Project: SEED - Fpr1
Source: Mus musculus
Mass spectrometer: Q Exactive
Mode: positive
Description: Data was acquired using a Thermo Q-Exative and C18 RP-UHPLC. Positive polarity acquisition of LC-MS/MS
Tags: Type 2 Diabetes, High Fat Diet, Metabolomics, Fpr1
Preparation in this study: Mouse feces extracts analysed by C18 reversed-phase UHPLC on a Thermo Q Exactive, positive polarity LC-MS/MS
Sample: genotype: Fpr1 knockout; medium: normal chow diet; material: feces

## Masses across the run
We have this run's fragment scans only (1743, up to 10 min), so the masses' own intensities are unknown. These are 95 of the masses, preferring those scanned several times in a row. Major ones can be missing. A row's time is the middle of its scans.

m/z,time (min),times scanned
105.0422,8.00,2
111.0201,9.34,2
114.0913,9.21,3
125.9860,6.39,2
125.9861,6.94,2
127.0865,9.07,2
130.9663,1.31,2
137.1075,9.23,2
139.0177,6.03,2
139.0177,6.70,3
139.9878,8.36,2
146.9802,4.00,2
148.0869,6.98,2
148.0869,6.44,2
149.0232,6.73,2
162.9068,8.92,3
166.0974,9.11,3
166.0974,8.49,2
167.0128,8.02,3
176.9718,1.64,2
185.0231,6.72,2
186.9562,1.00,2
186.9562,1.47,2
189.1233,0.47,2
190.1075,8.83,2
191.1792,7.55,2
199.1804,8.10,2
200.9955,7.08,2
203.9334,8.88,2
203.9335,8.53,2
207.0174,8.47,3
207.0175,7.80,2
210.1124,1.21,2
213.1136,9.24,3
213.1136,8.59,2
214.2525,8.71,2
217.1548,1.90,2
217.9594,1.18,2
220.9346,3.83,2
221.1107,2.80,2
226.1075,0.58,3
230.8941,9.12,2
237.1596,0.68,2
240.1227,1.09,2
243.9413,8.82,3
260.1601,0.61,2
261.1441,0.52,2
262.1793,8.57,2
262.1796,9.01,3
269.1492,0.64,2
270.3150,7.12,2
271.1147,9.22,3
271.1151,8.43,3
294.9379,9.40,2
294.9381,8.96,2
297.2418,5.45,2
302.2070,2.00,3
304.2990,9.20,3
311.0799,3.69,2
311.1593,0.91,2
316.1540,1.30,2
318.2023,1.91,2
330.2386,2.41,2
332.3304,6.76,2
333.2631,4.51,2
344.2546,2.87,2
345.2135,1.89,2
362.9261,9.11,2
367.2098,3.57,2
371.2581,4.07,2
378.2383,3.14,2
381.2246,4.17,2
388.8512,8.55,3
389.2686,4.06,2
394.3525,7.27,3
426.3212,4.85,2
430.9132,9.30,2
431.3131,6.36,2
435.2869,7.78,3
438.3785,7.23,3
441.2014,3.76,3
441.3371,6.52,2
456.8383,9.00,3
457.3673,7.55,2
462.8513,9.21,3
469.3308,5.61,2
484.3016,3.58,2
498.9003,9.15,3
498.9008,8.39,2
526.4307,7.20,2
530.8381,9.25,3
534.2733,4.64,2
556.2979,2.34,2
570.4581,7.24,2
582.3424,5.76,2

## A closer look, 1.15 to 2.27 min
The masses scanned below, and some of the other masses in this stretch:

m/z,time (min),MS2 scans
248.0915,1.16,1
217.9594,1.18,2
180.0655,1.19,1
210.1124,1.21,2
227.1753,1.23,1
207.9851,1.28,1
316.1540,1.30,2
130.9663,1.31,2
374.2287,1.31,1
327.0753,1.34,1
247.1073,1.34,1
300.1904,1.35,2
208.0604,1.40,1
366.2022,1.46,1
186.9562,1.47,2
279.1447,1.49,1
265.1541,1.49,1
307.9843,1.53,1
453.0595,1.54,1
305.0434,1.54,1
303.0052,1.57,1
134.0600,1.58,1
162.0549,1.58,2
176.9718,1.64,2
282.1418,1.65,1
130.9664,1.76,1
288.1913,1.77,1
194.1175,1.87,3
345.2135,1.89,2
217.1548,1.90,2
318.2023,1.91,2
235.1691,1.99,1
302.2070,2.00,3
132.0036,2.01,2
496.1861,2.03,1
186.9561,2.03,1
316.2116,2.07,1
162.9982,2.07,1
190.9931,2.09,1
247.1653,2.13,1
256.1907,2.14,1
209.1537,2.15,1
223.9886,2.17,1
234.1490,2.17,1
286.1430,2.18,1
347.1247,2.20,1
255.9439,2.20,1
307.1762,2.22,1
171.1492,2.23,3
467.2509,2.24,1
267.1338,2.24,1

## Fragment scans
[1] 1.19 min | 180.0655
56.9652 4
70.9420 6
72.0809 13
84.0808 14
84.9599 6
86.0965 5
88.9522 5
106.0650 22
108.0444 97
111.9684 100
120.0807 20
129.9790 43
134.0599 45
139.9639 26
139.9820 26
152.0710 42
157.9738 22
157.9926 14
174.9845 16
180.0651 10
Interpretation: The ion is C9H10NO3+.

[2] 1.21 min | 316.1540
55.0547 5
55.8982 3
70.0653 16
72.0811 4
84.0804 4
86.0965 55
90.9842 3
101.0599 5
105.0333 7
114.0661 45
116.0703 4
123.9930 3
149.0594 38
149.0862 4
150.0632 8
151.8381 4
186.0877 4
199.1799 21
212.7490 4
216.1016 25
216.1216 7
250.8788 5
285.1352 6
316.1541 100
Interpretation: The ion is C18H22NO4+. A better scan would help confirm this.
Peaks:
  m/z 55.0547 C4H7+
  m/z 70.0653 C4H8N+
  m/z 72.0811 C4H10N+
  m/z 84.0804 C5H10N+
  m/z 86.0965 C5H12N+
  m/z 101.0599 C5H9O2+
  m/z 105.0333 C7H5O+
  m/z 149.0594 C9H9O2+
  m/z 216.1016 C13H14NO2+
  m/z 285.1352 C17H19NO3+•
  m/z 316.1541 C18H22NO4+ (precursor)

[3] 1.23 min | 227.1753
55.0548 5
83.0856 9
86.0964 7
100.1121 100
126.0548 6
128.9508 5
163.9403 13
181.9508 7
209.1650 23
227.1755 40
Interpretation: [M+H]+ of C12H22N2O2; best candidate, uncertain: 1,8-diazacyclotetradecane-2,7-dione, O=C1CCCCC(=O)NCCCCCCN1.
Peaks:
  m/z 55.0548 C4H7+
  m/z 83.0856 C6H11+
  m/z 86.0964 C5H12N+
  m/z 100.1121 C6H14N+
  m/z 126.0548 C6H8NO2+
  m/z 209.1650 C12H21N2O+ (loss of H2O)
  m/z 227.1755 C12H23N2O2+ (precursor)
Ranked candidates for C12H22N2O2 [M+H]+:
  1,8-diazacyclotetradecane-2,7-dione, O=C1CCCCC(=O)NCCCCCCN1 (0.61)
  none of these (0.39)

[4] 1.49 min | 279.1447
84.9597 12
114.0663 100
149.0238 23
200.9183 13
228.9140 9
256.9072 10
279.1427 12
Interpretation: Tentatively CN(CC(=O)NC(Cc1ccccc1)C(=O)O)C(=N)N or a related isomer (C13H18N4O3, [M+H]+). Class: Carboxylic acids and derivatives.
Peaks:
  m/z 114.0663 C4H8N3O+
  m/z 149.0238 C8H5O3+
  m/z 279.1427 C13H19N4O3+ (precursor)

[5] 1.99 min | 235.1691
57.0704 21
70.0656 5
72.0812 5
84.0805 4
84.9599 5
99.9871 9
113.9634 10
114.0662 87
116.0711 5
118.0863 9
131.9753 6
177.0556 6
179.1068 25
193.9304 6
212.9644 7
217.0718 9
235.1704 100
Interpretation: Likely formula C15H22O2 ([M+H]+, ion C15H23O2+).

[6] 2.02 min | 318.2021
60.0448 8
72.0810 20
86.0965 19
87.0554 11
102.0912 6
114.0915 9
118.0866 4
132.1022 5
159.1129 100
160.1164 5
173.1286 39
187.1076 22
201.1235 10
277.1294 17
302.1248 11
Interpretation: Likely formula C14H27N3O5 ([M+H]+, ion C14H28N3O5+). Class: Carboxylic acids and derivatives.
Peaks:
  m/z 60.0448 C2H6NO+
  m/z 72.0810 C4H10N+
  m/z 86.0965 C5H12N+
  m/z 87.0554 C3H7N2O+
  m/z 102.0912 C5H12NO+
  m/z 114.0915 C6H12NO+
  m/z 118.0866 C5H12NO2+
  m/z 132.1022 C6H14NO2+
  m/z 159.1129 C7H15N2O2+
  m/z 173.1286 C8H17N2O2+
  m/z 187.1076 C8H15N2O3+
  m/z 201.1235 C9H17N2O3+
Ranked candidates for C14H27N3O5 [M+H]+:
  Ser-Val-Ile, CCC(C)C(NC(=O)C(NC(=O)C(N)CO)C(C)C)C(=O)O (0.20)
  Ser-Val-Leu, CC(C)CC(NC(=O)C(NC(=O)C(N)CO)C(C)C)C(=O)O (0.15)
  Ser-Leu-Val, CC(C)CC(NC(=O)C(N)CO)C(=O)NC(C(=O)O)C(C)C (0.07)
  none of these (0.58)

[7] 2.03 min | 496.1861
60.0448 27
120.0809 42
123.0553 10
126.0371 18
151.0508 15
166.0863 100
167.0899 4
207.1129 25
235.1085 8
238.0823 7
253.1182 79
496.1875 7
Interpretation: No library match. Candidate ion formulas, none certain: C21H30N5O7S+ 0.17. Fragments with one fitting formula: 123.0553 C6H7N2O+, 120.0809 C8H10N+, 60.0448 C2H6NO+. Commonly read as 120.0809 (phenylalanine immonium), though other structures fit.

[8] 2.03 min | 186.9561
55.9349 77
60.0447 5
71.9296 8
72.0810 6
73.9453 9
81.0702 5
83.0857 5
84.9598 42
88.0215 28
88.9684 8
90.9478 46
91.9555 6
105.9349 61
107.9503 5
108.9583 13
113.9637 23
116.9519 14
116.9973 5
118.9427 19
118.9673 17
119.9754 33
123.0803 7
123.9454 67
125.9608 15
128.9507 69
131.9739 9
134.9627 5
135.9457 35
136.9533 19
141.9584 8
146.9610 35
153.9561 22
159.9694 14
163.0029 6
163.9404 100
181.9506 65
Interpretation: Likely inorganic or metal-containing ion.

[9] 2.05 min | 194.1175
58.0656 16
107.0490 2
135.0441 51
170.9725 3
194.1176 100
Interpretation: [M]+ of C11H16NO2; best candidate, uncertain: (4-carboxyphenyl)methyl-trimethylazanium, C[N+](C)(C)Cc1ccc(C(=O)O)cc1.
Peaks:
  m/z 58.0656 C3H8N+
  m/z 107.0490 C7H7O+ (loss of C4H9NO)
  m/z 135.0441 C8H7O2+ (loss of C3H9N)
  m/z 194.1176 C11H16NO2+ (precursor)
Ranked candidates for C11H16NO2 [M]+:
  (4-carboxyphenyl)methyl-trimethylazanium, C[N+](C)(C)Cc1ccc(C(=O)O)cc1 (0.58)
  (3-carboxyphenyl)methyl-trimethylazanium, C[N+](C)(C)Cc1cccc(C(=O)O)c1 (0.06)
  none of these (0.36)

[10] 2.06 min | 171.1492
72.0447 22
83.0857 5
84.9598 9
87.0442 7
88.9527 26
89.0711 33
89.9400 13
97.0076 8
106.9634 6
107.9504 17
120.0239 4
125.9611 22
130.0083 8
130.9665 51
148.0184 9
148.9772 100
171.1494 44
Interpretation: Tentative composition C9H19N2O+. Much of the strong signal is not assigned to this ion.

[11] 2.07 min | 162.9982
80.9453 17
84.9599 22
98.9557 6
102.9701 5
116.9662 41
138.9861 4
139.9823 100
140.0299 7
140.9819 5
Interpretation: Likely inorganic or metal-containing ion.

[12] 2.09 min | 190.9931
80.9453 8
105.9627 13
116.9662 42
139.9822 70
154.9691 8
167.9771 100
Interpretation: Likely inorganic or metal-containing ion.

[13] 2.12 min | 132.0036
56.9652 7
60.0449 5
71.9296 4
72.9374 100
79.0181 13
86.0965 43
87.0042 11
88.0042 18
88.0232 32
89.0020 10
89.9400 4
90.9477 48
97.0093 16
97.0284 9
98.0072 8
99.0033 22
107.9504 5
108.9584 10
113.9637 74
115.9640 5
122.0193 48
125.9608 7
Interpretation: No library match. No confident formula.

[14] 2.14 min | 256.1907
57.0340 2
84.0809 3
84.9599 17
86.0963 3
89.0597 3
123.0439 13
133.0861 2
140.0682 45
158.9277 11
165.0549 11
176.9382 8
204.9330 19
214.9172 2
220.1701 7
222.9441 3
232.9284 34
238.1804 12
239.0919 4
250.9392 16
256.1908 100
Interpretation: The ion is C14H26NO3+. A better scan would help confirm this. Much of the strong signal is not assigned to this ion.

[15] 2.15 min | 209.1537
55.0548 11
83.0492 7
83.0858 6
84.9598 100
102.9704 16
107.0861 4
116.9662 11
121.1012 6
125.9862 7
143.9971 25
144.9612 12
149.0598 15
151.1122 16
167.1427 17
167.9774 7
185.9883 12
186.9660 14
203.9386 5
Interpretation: Tentative composition C13H21O2+. Much of the strong signal is not assigned to this ion.

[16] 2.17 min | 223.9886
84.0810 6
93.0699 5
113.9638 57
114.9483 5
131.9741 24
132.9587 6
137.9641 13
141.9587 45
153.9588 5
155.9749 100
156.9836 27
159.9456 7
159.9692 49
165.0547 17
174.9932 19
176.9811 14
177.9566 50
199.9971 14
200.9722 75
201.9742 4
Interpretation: Likely inorganic or metal-containing ion.

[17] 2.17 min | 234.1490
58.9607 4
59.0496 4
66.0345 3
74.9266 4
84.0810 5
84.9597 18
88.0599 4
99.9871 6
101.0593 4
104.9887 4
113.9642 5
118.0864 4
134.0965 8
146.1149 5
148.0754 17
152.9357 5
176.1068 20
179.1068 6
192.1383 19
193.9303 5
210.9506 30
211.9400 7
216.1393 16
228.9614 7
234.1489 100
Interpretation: The ion is C14H20NO2+.
Peaks:
  m/z 59.0496 C3H7O+
  m/z 66.0345 C4H4N+
  m/z 84.0810 C5H10N+
  m/z 101.0593 C5H9O2+
  m/z 118.0864 C5H12NO2+
  m/z 134.0965 C9H12N+
  m/z 148.0754 C9H10NO+ (loss of C5H10O)
  m/z 176.1068 C11H14NO+ (loss of C3H6O)
  m/z 179.1068 C11H15O2+ (loss of C3H5N)
  m/z 192.1383 C12H18NO+ (loss of C2H2O)
  m/z 216.1393 C14H18NO+ (loss of H2O)
  m/z 234.1489 C14H20NO2+ (precursor)

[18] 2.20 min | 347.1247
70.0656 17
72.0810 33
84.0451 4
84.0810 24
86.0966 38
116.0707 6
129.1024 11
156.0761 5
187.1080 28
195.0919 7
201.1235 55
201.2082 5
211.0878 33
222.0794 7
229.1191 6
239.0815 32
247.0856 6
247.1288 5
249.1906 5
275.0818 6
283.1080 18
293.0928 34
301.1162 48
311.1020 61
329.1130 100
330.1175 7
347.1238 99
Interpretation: Tentative composition C17H19N2O6+.
Peaks:
  m/z 70.0656 C4H8N+
  m/z 72.0810 C4H10N+
  m/z 84.0451 C4H6NO+
  m/z 84.0810 C5H10N+
  m/z 86.0966 C5H12N+
  m/z 116.0707 C5H10NO2+
  m/z 129.1024 C6H13N2O+
  m/z 195.0919 C13H11N2+
  m/z 239.0815 C14H11N2O2+
  m/z 247.0856 C16H11N2O+
  m/z 275.0818 C17H11N2O2+
  m/z 283.1080 C16H15N2O3+ (loss of CH2O2 + H2O)
  m/z 293.0928 C17H13N2O3+ (loss of 3 H2O)
  m/z 311.1020 C17H15N2O4+ (loss of 2 H2O)
  m/z 329.1130 C17H17N2O5+ (loss of H2O)
  m/z 347.1238 C17H19N2O6+ (precursor)
Ranked candidates for C17H18N2O6 [M+H]+:
  O=C(O)c1cc2c([nH]c3ccccc32)c(C(O)CC(O)C(O)CO)n1 (in silico) (0.11)
  none of these (0.89)

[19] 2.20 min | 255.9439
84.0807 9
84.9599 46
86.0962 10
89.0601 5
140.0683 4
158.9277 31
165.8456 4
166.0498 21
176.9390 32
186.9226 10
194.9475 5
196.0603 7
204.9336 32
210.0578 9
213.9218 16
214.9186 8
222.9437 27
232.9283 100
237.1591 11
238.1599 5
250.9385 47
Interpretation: Likely inorganic or metal-containing ion.

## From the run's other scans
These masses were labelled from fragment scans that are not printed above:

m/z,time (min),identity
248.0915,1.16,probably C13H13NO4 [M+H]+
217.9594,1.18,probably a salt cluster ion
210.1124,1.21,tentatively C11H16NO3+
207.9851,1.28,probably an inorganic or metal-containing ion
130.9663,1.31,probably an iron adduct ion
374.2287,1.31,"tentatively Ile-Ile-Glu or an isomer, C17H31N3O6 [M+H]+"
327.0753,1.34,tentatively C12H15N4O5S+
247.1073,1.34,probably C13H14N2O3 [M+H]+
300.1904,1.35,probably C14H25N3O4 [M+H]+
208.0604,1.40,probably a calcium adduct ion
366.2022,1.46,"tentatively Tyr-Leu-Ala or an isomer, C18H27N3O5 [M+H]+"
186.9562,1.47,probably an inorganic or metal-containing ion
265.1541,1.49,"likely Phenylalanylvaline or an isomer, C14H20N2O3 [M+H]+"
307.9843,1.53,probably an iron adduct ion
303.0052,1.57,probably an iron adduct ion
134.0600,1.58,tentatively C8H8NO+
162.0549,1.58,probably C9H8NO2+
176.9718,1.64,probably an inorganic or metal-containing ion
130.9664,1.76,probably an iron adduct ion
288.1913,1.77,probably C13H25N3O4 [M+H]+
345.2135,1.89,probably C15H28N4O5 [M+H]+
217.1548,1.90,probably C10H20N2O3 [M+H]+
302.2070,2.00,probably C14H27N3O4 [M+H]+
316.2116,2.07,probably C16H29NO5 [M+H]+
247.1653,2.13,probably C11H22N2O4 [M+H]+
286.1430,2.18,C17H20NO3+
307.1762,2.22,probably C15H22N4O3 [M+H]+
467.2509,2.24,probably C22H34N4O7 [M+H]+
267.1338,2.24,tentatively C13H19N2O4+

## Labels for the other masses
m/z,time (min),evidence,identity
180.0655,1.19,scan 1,probably C9H10NO3+
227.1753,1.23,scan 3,"tentatively 1,8-diazacyclotetradecane-2,7-dione, C12H22N2O2 [M+H]+, usually a lab contaminant"
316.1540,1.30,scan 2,probably C18H22NO4+
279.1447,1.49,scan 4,"tentatively CN(CC(=O)NC(Cc1ccccc1)C(=O)O)C(=N)N or an isomer, C13H18N4O3 [M+H]+"
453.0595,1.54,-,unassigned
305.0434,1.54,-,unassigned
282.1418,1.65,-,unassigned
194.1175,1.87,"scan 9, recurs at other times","tentatively (4-carboxyphenyl)methyl-trimethylazanium, C11H16NO2 [M]+, usually a lab contaminant (perhaps background, or a peak's tail)"
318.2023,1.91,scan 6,probably C14H27N3O5 [M+H]+
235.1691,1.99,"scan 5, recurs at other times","probably C15H22O2 [M+H]+ (perhaps background, or a peak's tail)"
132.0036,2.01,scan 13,unassigned
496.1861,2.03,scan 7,unassigned
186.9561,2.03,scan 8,probably an inorganic or metal-containing ion
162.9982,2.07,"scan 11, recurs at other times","probably an inorganic or metal-containing ion (perhaps background, or a peak's tail)"
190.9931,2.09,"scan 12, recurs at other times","probably an inorganic or metal-containing ion (perhaps background, or a peak's tail)"
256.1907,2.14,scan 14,probably C14H26NO3+ (the spectrum may be mixed)
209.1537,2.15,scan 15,tentatively C13H21O2+ (the spectrum may be mixed)
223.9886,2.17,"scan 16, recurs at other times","probably an inorganic or metal-containing ion (perhaps background, or a peak's tail)"
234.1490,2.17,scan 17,C14H20NO2+
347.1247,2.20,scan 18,tentatively C17H19N2O6+
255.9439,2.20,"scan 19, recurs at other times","probably an inorganic or metal-containing ion (perhaps background, or a peak's tail)"
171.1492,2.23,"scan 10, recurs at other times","tentatively C9H19N2O+ (the spectrum may be mixed) (perhaps background, or a peak's tail)"